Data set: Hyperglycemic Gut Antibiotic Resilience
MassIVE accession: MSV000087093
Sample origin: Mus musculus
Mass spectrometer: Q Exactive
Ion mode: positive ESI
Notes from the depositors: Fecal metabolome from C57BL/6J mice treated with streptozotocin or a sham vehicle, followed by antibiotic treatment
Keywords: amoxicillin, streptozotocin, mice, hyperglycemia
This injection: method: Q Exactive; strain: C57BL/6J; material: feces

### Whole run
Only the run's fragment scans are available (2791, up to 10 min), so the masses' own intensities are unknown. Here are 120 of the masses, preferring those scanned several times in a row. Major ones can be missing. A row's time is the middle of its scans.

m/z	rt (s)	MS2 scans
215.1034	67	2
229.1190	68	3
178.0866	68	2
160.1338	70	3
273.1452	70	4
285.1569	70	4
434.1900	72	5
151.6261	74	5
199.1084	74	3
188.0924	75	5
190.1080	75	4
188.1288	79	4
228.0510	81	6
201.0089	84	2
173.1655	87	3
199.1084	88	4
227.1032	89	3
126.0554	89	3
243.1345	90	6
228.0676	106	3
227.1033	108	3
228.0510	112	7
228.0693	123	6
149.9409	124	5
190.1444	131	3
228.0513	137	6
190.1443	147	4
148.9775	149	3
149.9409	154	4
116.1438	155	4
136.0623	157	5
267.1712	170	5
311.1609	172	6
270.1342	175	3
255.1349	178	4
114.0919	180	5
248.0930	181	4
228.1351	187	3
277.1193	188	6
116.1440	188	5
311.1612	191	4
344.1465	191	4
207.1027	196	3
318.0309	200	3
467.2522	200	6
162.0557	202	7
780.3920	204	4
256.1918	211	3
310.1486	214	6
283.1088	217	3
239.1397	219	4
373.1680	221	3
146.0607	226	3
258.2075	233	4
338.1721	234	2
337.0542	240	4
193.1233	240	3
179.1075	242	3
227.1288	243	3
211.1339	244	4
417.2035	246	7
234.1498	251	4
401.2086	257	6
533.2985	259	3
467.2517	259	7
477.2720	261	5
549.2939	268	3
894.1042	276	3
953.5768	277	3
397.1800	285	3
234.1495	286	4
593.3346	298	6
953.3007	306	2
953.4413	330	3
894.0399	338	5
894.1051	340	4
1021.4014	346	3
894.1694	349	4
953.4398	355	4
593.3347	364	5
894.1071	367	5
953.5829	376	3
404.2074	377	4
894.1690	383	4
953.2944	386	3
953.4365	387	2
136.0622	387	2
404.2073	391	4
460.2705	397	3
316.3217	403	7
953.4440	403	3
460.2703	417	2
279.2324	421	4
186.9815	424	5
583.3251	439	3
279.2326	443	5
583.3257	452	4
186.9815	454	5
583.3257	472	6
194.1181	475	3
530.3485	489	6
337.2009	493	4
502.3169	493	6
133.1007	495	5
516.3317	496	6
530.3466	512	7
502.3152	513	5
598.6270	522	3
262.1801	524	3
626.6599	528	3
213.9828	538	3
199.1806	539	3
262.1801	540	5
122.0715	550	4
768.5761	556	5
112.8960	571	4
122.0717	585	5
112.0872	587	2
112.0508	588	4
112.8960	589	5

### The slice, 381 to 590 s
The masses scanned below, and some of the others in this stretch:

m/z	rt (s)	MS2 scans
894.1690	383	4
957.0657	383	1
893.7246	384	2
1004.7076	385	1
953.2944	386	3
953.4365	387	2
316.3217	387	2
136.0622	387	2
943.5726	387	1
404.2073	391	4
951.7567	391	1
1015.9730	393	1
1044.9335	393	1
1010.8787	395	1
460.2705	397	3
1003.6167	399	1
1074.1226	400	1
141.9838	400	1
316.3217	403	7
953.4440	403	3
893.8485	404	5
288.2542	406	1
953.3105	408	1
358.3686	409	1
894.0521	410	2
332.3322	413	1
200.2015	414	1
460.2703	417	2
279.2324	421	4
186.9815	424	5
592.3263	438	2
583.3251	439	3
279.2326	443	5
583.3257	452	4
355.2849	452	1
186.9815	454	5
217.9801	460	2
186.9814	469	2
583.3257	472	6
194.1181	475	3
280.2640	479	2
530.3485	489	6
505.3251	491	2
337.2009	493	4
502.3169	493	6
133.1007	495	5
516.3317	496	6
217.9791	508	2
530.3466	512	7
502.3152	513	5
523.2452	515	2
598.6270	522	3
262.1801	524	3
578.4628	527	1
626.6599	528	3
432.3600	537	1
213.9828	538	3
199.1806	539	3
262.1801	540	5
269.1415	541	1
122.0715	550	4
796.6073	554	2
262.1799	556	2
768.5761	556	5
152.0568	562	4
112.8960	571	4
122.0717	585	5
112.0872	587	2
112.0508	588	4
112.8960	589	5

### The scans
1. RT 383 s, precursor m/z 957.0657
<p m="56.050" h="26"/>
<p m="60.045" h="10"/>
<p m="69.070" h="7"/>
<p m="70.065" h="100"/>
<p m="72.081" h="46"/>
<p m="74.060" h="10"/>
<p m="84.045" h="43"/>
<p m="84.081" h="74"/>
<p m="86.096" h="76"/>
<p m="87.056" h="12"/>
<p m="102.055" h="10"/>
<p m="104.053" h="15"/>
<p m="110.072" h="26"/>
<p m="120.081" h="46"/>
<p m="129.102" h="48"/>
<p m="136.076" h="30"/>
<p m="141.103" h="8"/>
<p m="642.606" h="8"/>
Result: Fragments with one fitting formula: 141.103 C7H13N2O+, 120.081 C8H10N+, 102.055 C4H8NO2+, 87.056 C3H7N2O+, 86.096 C5H12N+, 84.081 C5H10N+, 84.045 C4H6NO+, 74.060 C3H8NO+, 72.081 C4H10N+, 70.065 C4H8N+, 69.070 C5H9+, 60.045 C2H6NO+, 56.050 C3H6N+. Commonly read as 120.081 (phenylalanine immonium), 86.096 (leucine or isoleucine immonium), 84.081 (lysine or pipecolate immonium), though other structures fit. No confident formula. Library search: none.

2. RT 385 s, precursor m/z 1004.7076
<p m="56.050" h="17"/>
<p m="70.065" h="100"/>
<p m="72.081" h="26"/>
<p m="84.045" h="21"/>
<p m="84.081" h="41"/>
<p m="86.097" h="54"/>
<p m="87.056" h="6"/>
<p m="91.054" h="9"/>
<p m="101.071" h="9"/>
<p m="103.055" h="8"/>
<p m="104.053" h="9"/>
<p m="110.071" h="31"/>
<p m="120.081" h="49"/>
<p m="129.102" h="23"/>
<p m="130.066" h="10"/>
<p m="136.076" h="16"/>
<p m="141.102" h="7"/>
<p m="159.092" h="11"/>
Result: Fragments with one fitting formula: 159.092 C10H11N2+, 130.066 C9H8N+, 120.081 C8H10N+, 103.055 C8H7+, 101.071 C4H9N2O+, 91.054 C7H7+, 87.056 C3H7N2O+, 86.097 C5H12N+, 84.081 C5H10N+, 84.045 C4H6NO+, 72.081 C4H10N+, 70.065 C4H8N+, 56.050 C3H6N+. Commonly read as 120.081 (phenylalanine immonium), 86.097 (leucine or isoleucine immonium), 84.081 (lysine or pipecolate immonium), though other structures fit. No confident formula. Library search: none.

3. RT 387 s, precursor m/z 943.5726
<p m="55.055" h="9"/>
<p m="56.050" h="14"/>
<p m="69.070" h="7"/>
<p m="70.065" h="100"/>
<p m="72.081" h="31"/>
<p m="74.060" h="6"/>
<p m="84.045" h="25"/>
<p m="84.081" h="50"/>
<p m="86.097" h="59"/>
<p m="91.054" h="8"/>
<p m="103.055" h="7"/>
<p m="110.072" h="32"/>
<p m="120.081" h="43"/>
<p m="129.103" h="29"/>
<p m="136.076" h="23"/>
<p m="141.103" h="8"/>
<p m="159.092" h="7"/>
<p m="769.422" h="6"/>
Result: Fragments with one fitting formula: 141.103 C7H13N2O+, 136.076 C8H10NO+, 120.081 C8H10N+, 103.055 C8H7+, 91.054 C7H7+, 86.097 C5H12N+, 84.081 C5H10N+, 84.045 C4H6NO+, 74.060 C3H8NO+, 72.081 C4H10N+, 70.065 C4H8N+, 69.070 C5H9+, 56.050 C3H6N+, 55.055 C4H7+. Commonly read as 136.076 (tyrosine immonium), 120.081 (phenylalanine immonium), 86.097 (leucine or isoleucine immonium), though other structures fit. No confident formula. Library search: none.

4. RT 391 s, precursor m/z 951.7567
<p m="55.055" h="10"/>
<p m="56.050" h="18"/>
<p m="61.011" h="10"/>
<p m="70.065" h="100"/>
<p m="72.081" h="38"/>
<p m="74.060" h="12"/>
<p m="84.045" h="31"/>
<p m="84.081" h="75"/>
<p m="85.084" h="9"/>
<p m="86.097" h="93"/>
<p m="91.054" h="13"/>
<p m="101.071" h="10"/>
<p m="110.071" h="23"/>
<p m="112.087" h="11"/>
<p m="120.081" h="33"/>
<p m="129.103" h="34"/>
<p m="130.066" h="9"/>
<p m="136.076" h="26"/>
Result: Fragments with one fitting formula: 130.066 C9H8N+, 120.081 C8H10N+, 101.071 C4H9N2O+, 91.054 C7H7+, 86.097 C5H12N+, 84.081 C5H10N+, 84.045 C4H6NO+, 74.060 C3H8NO+, 72.081 C4H10N+, 70.065 C4H8N+, 56.050 C3H6N+, 55.055 C4H7+. Commonly read as 120.081 (phenylalanine immonium), 86.097 (leucine or isoleucine immonium), 84.081 (lysine or pipecolate immonium), though other structures fit. No confident formula. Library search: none.

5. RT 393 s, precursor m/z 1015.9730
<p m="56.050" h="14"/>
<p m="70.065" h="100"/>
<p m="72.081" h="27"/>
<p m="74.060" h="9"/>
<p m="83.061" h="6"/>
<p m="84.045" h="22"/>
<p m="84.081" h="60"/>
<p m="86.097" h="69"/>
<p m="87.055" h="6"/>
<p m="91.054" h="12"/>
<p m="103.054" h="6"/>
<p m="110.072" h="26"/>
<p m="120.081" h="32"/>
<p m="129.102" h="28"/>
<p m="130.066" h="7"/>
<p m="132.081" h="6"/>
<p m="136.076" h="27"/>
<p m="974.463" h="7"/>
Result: Fragments with one fitting formula: 132.081 C9H10N+, 130.066 C9H8N+, 120.081 C8H10N+, 103.054 C8H7+, 91.054 C7H7+, 87.055 C3H7N2O+, 86.097 C5H12N+, 84.081 C5H10N+, 84.045 C4H6NO+, 83.061 C4H7N2+, 74.060 C3H8NO+, 72.081 C4H10N+, 70.065 C4H8N+, 56.050 C3H6N+. Commonly read as 120.081 (phenylalanine immonium), 86.097 (leucine or isoleucine immonium), 84.081 (lysine or pipecolate immonium), though other structures fit. No confident formula. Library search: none.

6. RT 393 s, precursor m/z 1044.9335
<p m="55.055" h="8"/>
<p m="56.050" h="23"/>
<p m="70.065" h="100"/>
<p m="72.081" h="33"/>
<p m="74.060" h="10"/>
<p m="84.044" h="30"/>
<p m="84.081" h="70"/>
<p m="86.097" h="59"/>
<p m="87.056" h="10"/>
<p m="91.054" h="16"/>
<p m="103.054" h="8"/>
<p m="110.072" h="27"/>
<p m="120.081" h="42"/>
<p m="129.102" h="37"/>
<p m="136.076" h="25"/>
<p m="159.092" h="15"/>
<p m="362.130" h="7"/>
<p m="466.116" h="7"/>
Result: Fragments with one fitting formula: 159.092 C10H11N2+, 120.081 C8H10N+, 103.054 C8H7+, 91.054 C7H7+, 87.056 C3H7N2O+, 86.097 C5H12N+, 84.081 C5H10N+, 84.044 C4H6NO+, 74.060 C3H8NO+, 72.081 C4H10N+, 70.065 C4H8N+, 56.050 C3H6N+, 55.055 C4H7+. Commonly read as 120.081 (phenylalanine immonium), 91.054 (benzyl or tropylium), 86.097 (leucine or isoleucine immonium), though other structures fit. No confident formula. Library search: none.

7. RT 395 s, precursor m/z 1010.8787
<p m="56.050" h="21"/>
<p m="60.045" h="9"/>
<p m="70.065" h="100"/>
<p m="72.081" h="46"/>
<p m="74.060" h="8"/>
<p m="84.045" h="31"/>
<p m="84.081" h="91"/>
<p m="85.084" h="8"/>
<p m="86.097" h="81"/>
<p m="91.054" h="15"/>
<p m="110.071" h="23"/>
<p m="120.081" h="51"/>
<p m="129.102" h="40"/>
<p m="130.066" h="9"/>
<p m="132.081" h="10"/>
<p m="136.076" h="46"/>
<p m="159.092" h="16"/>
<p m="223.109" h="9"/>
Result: Fragments with one fitting formula: 159.092 C10H11N2+, 132.081 C9H10N+, 130.066 C9H8N+, 120.081 C8H10N+, 91.054 C7H7+, 86.097 C5H12N+, 84.081 C5H10N+, 84.045 C4H6NO+, 74.060 C3H8NO+, 72.081 C4H10N+, 70.065 C4H8N+, 60.045 C2H6NO+, 56.050 C3H6N+. Commonly read as 159.092 (tryptophan immonium), 120.081 (phenylalanine immonium), 91.054 (benzyl or tropylium), though other structures fit. No confident formula. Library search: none.

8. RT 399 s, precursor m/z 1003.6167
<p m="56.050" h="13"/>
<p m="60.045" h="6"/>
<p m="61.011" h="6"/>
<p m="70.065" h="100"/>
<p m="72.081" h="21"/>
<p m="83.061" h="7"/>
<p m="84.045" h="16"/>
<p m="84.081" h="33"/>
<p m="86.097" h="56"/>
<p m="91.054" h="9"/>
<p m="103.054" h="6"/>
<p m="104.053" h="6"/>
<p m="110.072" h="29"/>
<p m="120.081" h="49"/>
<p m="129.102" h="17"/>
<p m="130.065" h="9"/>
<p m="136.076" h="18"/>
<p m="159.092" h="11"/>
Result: Fragments with one fitting formula: 159.092 C10H11N2+, 130.065 C9H8N+, 120.081 C8H10N+, 103.054 C8H7+, 91.054 C7H7+, 86.097 C5H12N+, 84.081 C5H10N+, 84.045 C4H6NO+, 83.061 C4H7N2+, 72.081 C4H10N+, 70.065 C4H8N+, 60.045 C2H6NO+, 56.050 C3H6N+. Commonly read as 120.081 (phenylalanine immonium), 86.097 (leucine or isoleucine immonium), 84.081 (lysine or pipecolate immonium), though other structures fit. No confident formula. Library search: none.

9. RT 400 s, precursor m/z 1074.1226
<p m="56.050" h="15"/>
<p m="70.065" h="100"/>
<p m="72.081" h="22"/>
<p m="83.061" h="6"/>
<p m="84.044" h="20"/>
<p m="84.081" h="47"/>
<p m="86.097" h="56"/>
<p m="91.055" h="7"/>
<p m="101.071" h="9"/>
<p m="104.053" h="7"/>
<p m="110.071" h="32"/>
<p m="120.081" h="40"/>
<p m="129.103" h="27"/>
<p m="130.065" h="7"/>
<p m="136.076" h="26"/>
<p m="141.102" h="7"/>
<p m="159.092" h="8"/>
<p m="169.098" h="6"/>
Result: Fragments with one fitting formula: 159.092 C10H11N2+, 130.065 C9H8N+, 120.081 C8H10N+, 101.071 C4H9N2O+, 91.055 C7H7+, 86.097 C5H12N+, 84.081 C5H10N+, 84.044 C4H6NO+, 83.061 C4H7N2+, 72.081 C4H10N+, 70.065 C4H8N+, 56.050 C3H6N+. Commonly read as 120.081 (phenylalanine immonium), 86.097 (leucine or isoleucine immonium), 84.081 (lysine or pipecolate immonium), though other structures fit. No confident formula. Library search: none.

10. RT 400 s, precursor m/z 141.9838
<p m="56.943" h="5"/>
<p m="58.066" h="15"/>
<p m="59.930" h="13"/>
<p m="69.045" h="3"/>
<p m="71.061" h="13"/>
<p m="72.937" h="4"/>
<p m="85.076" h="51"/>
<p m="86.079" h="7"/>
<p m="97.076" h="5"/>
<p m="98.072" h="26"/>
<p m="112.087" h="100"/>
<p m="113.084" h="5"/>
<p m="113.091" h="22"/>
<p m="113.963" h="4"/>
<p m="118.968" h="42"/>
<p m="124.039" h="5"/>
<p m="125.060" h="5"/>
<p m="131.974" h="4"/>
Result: No confident formula. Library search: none.

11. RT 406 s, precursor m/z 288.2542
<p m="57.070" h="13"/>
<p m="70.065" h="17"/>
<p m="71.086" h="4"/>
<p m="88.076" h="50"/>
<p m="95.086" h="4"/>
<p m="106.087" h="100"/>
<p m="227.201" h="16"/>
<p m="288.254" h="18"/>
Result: Lauryl diethanolamide, C16H33NO3, [M+H]+, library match (level 2). SMILES CCCCCCCCCCCC(=O)N(CCO)CCO The spectrum does not place double bonds or branches.
Peak assignments: 57.070: C4H9+; 70.065: C4H8N+; 71.086: C5H11+; 88.076: C4H10NO+; 95.086: C7H11+; 106.087: C4H12NO2+; 227.201: C14H27O2+ (loss of C2H7NO); 288.254: C16H34NO3+ precursor

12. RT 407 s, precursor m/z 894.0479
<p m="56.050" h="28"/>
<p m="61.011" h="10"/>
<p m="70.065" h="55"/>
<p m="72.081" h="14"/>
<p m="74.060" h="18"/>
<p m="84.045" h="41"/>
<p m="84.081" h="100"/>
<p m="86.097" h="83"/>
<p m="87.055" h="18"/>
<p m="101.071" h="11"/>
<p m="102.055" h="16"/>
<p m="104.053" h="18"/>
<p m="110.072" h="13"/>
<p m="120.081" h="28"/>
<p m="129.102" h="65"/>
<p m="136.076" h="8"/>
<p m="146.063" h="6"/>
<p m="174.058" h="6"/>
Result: Fragments with one fitting formula: 136.076 C8H10NO+, 120.081 C8H10N+, 102.055 C4H8NO2+, 101.071 C4H9N2O+, 87.055 C3H7N2O+, 86.097 C5H12N+, 84.081 C5H10N+, 84.045 C4H6NO+, 74.060 C3H8NO+, 72.081 C4H10N+, 70.065 C4H8N+, 56.050 C3H6N+. Commonly read as 120.081 (phenylalanine immonium), 86.097 (leucine or isoleucine immonium), 84.081 (lysine or pipecolate immonium), though other structures fit. No confident formula. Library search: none.

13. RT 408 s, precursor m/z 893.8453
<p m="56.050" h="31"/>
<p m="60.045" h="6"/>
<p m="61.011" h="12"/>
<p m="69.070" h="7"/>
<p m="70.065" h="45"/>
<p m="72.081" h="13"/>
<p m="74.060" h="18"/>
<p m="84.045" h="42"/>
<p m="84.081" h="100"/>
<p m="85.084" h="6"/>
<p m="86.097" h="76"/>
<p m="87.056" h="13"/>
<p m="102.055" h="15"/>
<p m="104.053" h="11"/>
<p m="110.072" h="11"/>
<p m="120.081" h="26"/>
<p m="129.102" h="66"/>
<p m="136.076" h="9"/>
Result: Fragments with one fitting formula: 120.081 C8H10N+, 102.055 C4H8NO2+, 87.056 C3H7N2O+, 86.097 C5H12N+, 84.081 C5H10N+, 84.045 C4H6NO+, 74.060 C3H8NO+, 72.081 C4H10N+, 70.065 C4H8N+, 69.070 C5H9+, 60.045 C2H6NO+, 56.050 C3H6N+. Commonly read as 120.081 (phenylalanine immonium), 86.097 (leucine or isoleucine immonium), 84.081 (lysine or pipecolate immonium), though other structures fit. No confident formula. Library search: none.

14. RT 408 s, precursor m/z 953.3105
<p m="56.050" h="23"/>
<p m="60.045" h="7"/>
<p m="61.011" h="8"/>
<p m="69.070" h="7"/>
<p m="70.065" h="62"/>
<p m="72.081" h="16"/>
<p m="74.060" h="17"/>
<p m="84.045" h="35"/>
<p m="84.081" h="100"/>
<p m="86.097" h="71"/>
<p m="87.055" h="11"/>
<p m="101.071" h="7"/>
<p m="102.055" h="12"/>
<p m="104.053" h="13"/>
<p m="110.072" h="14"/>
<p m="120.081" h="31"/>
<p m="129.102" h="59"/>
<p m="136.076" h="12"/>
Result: Fragments with one fitting formula: 120.081 C8H10N+, 102.055 C4H8NO2+, 101.071 C4H9N2O+, 87.055 C3H7N2O+, 86.097 C5H12N+, 84.081 C5H10N+, 84.045 C4H6NO+, 74.060 C3H8NO+, 72.081 C4H10N+, 70.065 C4H8N+, 69.070 C5H9+, 60.045 C2H6NO+, 56.050 C3H6N+. Commonly read as 120.081 (phenylalanine immonium), 86.097 (leucine or isoleucine immonium), 84.081 (lysine or pipecolate immonium), though other structures fit. No confident formula. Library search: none.

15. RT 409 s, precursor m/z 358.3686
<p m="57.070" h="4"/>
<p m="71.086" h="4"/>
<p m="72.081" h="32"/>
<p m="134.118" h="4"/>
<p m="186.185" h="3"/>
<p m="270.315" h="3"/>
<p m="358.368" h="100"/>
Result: The ion is C22H48NO2+.
Peak assignments: 57.070: C4H9+; 71.086: C5H11+; 72.081: C4H10N+; 134.118: C6H16NO2+; 186.185: C11H24NO+; 270.315: C18H40N+ (loss of C4H8O2); 358.368: C22H48NO2+ precursor
Ranked candidates: 2-(2-hexadecoxyethoxy)-N,N-dimethylethanamine, CCCCCCCCCCCCCCCCOCCOCCN(C)C as [M+H]+: 0.17; behenic-acid, CCCCCCCCCCCCCCCCCCCCCC(=O)O as [M+NH4]+: 0.04; not listed: 0.79

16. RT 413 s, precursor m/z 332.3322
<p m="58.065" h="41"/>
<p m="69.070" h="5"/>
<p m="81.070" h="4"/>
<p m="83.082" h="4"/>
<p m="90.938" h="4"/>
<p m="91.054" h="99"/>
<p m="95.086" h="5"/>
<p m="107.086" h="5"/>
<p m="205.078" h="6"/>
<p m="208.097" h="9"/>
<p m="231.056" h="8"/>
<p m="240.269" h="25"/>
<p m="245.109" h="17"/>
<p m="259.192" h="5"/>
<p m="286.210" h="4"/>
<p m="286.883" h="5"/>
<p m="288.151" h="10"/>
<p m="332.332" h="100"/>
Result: Benzyl-dimethyl-tetradecylammonium, CCCCCCCCCCCCCC[N+](C)(C)Cc1ccccc1 or a close isomer (C23H42N, [M]+). Class: Benzene and substituted derivatives.
Peak assignments: 58.065: C3H8N+; 69.070: C5H9+; 81.070: C6H9+; 91.054: C7H7+; 95.086: C7H11+; 107.086: C8H11+; 240.269: C16H34N+ (loss of C7H8); 332.332: C23H42N+ precursor

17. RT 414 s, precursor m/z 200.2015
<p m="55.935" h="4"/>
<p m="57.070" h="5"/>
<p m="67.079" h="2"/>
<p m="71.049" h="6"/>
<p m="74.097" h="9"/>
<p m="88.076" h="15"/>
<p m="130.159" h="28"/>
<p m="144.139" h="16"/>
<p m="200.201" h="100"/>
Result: Likely formula C12H25NO ([M+H]+, ion C12H26NO+).
Peak assignments: 57.070: C4H9+; 71.049: C4H7O+; 74.097: C4H12N+; 88.076: C4H10NO+; 130.159: C8H20N+ (loss of C4H6O); 144.139: C8H18NO+ (loss of C4H8); 200.201: C12H26NO+ precursor
Ranked candidates for C12H25NO [M+H]+: N,N-dibutylbutanamide, CCCCN(CCCC)C(=O)CCC: 0.47; not listed: 0.53

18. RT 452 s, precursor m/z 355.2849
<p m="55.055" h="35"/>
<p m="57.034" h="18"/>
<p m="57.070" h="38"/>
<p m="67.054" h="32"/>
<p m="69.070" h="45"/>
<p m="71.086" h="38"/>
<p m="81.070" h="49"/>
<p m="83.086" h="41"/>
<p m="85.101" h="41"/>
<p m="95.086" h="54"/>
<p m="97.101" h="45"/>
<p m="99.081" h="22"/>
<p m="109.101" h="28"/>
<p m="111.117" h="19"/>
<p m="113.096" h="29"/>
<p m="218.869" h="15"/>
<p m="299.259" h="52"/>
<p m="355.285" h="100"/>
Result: The ion is C21H39O4+.
Peak assignments: 55.055: C4H7+; 57.034: C3H5O+; 57.070: C4H9+; 67.054: C5H7+; 69.070: C5H9+; 71.086: C5H11+; 81.070: C6H9+; 83.086: C6H11+; 85.101: C6H13+; 95.086: C7H11+; 97.101: C7H13+; 99.081: C6H11O+; 109.101: C8H13+; 111.117: C8H15+; 113.096: C7H13O+; 299.259: C18H35O3+ (loss of C3H4O); 355.285: C21H39O4+ precursor

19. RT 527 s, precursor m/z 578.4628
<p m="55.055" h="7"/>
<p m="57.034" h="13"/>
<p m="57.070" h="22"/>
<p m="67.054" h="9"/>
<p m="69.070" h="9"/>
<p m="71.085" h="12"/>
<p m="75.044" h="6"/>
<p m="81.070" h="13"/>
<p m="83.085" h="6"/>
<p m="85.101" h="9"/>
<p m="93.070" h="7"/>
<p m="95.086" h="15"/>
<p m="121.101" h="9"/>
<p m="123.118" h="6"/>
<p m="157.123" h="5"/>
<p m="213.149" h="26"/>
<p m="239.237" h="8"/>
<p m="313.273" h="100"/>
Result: Likely formula C31H60O8 ([M+NH4]+, ion C31H64NO8+).
Peak assignments: 55.055: C4H7+; 57.034: C3H5O+; 57.070: C4H9+; 67.054: C5H7+; 69.070: C5H9+; 71.085: C5H11+; 75.044: C3H7O2+; 81.070: C6H9+; 83.085: C6H11+; 85.101: C6H13+; 93.070: C7H9+; 95.086: C7H11+; 121.101: C9H13+; 123.118: C9H15+; 157.123: C9H17O2+; 213.149: C12H21O3+; 239.237: C16H31O+; 313.273: C19H37O3+

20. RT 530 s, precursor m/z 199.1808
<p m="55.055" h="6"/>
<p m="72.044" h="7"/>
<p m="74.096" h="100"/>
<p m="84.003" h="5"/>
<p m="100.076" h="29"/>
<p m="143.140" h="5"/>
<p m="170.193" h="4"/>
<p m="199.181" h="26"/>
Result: Likely formula C11H22N2O ([M+H]+, ion C11H23N2O+).
Peak assignments: 55.055: C4H7+; 72.044: C3H6NO+; 74.096: C4H12N+; 100.076: C5H10NO+ (loss of C6H13N); 199.181: C11H23N2O+ precursor
Ranked candidates for C11H22N2O [M+H]+: 3-cyclohexyl-1,1-diethylurea, CCN(CC)C(=O)NC1CCCCC1: 0.20; not listed: 0.80

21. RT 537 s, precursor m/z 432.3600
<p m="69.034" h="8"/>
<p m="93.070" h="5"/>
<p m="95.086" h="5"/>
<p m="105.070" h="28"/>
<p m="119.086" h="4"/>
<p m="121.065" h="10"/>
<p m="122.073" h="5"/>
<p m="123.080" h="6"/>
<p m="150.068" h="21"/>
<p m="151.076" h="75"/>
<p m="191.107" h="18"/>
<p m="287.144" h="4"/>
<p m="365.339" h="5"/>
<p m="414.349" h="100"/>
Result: Ion C26H46N3O2+; neutral C26H45N3O2, RDBE 6; structure open.
Peak assignments: 69.034: C4H5O+; 93.070: C7H9+; 95.086: C7H11+; 105.070: C8H9+; 121.065: C8H9O+; 123.080: C8H11O+; 150.068: C9H10O2+•; 151.076: C9H11O2+; 191.107: C12H15O2+; 414.349: C26H44N3O+ (loss of H2O)

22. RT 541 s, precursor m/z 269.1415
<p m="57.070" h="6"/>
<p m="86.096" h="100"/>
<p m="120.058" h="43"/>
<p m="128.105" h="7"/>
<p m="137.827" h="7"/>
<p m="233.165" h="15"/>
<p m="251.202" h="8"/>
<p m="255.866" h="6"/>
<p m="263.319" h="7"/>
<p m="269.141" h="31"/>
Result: Likely formula C14H21ClN2O ([M+H]+, ion C14H22ClN2O+).
Peak assignments: 57.070: C4H9+; 86.096: C5H12N+; 120.058: C5H11ClN+; 233.165: C14H21N2O+ (loss of HCl); 269.141: C14H22ClN2O+ precursor

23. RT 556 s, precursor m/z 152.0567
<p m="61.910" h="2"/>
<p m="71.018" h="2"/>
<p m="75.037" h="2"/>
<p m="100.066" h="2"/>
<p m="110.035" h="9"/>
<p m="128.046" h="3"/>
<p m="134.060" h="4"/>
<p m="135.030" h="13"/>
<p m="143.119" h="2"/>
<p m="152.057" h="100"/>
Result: The ion is C5H6N5O+.
Peak assignments: 110.035: C4H4N3O+ (loss of CH2N2); 135.030: C5H3N4O+ (loss of NH3); 152.057: C5H6N5O+ precursor

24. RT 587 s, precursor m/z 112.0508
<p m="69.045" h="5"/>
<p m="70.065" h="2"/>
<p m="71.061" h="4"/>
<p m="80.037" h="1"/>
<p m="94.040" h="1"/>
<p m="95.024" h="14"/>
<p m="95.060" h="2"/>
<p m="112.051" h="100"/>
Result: Likely formula C4H5N3O ([M+H]+, ion C4H6N3O+).
Peak assignments: 69.045: C3H5N2+ (loss of HNCO); 94.040: C4H4N3+ (loss of H2O); 95.024: C4H3N2O+ (loss of NH3); 112.051: C4H6N3O+ precursor
Ranked candidates for C4H5N3O [M+H]+: Cytosine, N=c1ccnc(O)[nH]1: 0.33; Isocytosine, Nc1nc(=O)cc[nH]1: 0.07; 4-methanimidoyl-1,3-dihydroimidazol-2-one, N=Cc1c[nH]c(=O)[nH]1: 0.03; 2,4-dihydro-1,2,4-triazepin-3-one, O=C1NC=CC=NN1: 0.03; not listed: 0.54

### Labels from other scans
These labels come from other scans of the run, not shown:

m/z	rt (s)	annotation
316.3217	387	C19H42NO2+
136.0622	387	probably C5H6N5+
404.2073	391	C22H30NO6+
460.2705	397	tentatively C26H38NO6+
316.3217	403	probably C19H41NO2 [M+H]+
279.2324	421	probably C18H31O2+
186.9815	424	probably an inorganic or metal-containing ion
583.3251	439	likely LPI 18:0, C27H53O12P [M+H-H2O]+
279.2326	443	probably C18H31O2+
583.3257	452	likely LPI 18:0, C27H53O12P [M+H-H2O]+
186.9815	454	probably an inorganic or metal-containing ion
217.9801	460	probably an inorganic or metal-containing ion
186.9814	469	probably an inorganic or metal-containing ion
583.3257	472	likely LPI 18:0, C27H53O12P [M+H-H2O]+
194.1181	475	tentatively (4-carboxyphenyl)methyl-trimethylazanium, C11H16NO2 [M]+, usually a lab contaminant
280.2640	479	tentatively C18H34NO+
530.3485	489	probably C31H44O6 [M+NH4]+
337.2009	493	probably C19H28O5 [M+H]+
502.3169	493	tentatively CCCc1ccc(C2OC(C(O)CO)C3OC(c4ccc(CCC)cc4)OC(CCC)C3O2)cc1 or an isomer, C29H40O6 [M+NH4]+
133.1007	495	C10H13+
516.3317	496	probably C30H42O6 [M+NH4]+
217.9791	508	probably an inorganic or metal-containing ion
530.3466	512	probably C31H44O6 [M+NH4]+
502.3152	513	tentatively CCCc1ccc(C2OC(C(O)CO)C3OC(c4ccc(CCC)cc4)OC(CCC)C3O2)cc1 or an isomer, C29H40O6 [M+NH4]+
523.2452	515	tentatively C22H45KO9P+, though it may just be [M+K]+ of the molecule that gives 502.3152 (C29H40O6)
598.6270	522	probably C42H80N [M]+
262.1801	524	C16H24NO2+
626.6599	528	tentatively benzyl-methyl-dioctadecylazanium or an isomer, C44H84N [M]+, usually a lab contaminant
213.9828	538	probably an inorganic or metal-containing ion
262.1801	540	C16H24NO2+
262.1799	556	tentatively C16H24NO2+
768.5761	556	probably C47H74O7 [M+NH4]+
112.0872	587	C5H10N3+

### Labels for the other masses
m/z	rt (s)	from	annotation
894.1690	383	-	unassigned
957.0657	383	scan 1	unassigned
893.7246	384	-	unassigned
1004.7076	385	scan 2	unassigned
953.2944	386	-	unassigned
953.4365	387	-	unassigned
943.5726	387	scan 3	unassigned
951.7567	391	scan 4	unassigned
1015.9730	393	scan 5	unassigned
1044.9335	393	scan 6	unassigned
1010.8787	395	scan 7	unassigned
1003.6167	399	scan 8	unassigned
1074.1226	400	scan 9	unassigned
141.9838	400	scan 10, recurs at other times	unassigned (perhaps background, or a peak's tail)
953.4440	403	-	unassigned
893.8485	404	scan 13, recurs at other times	unassigned (perhaps background, or a peak's tail)
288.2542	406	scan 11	putatively Lauryl diethanolamide or an isomer, C16H33NO3 [M+H]+, usually a lab contaminant
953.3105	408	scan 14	unassigned
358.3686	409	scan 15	C22H48NO2+
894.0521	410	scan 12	unassigned
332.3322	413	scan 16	Benzyl-dimethyl-tetradecylammonium or an isomer, C23H42N [M]+, usually a lab contaminant
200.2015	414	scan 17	probably C12H25NO [M+H]+
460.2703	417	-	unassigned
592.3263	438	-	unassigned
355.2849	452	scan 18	C21H39O4+
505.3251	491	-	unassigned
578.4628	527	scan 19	probably C31H60O8 [M+NH4]+
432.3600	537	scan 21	C26H46N3O2+
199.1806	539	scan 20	probably C11H22N2O [M+H]+
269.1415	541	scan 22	probably C14H21ClN2O [M+H]+
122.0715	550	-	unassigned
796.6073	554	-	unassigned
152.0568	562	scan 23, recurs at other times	C5H6N5O+ (perhaps background, or a peak's tail)
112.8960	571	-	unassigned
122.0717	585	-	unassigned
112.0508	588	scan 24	probably C4H5N3O [M+H]+
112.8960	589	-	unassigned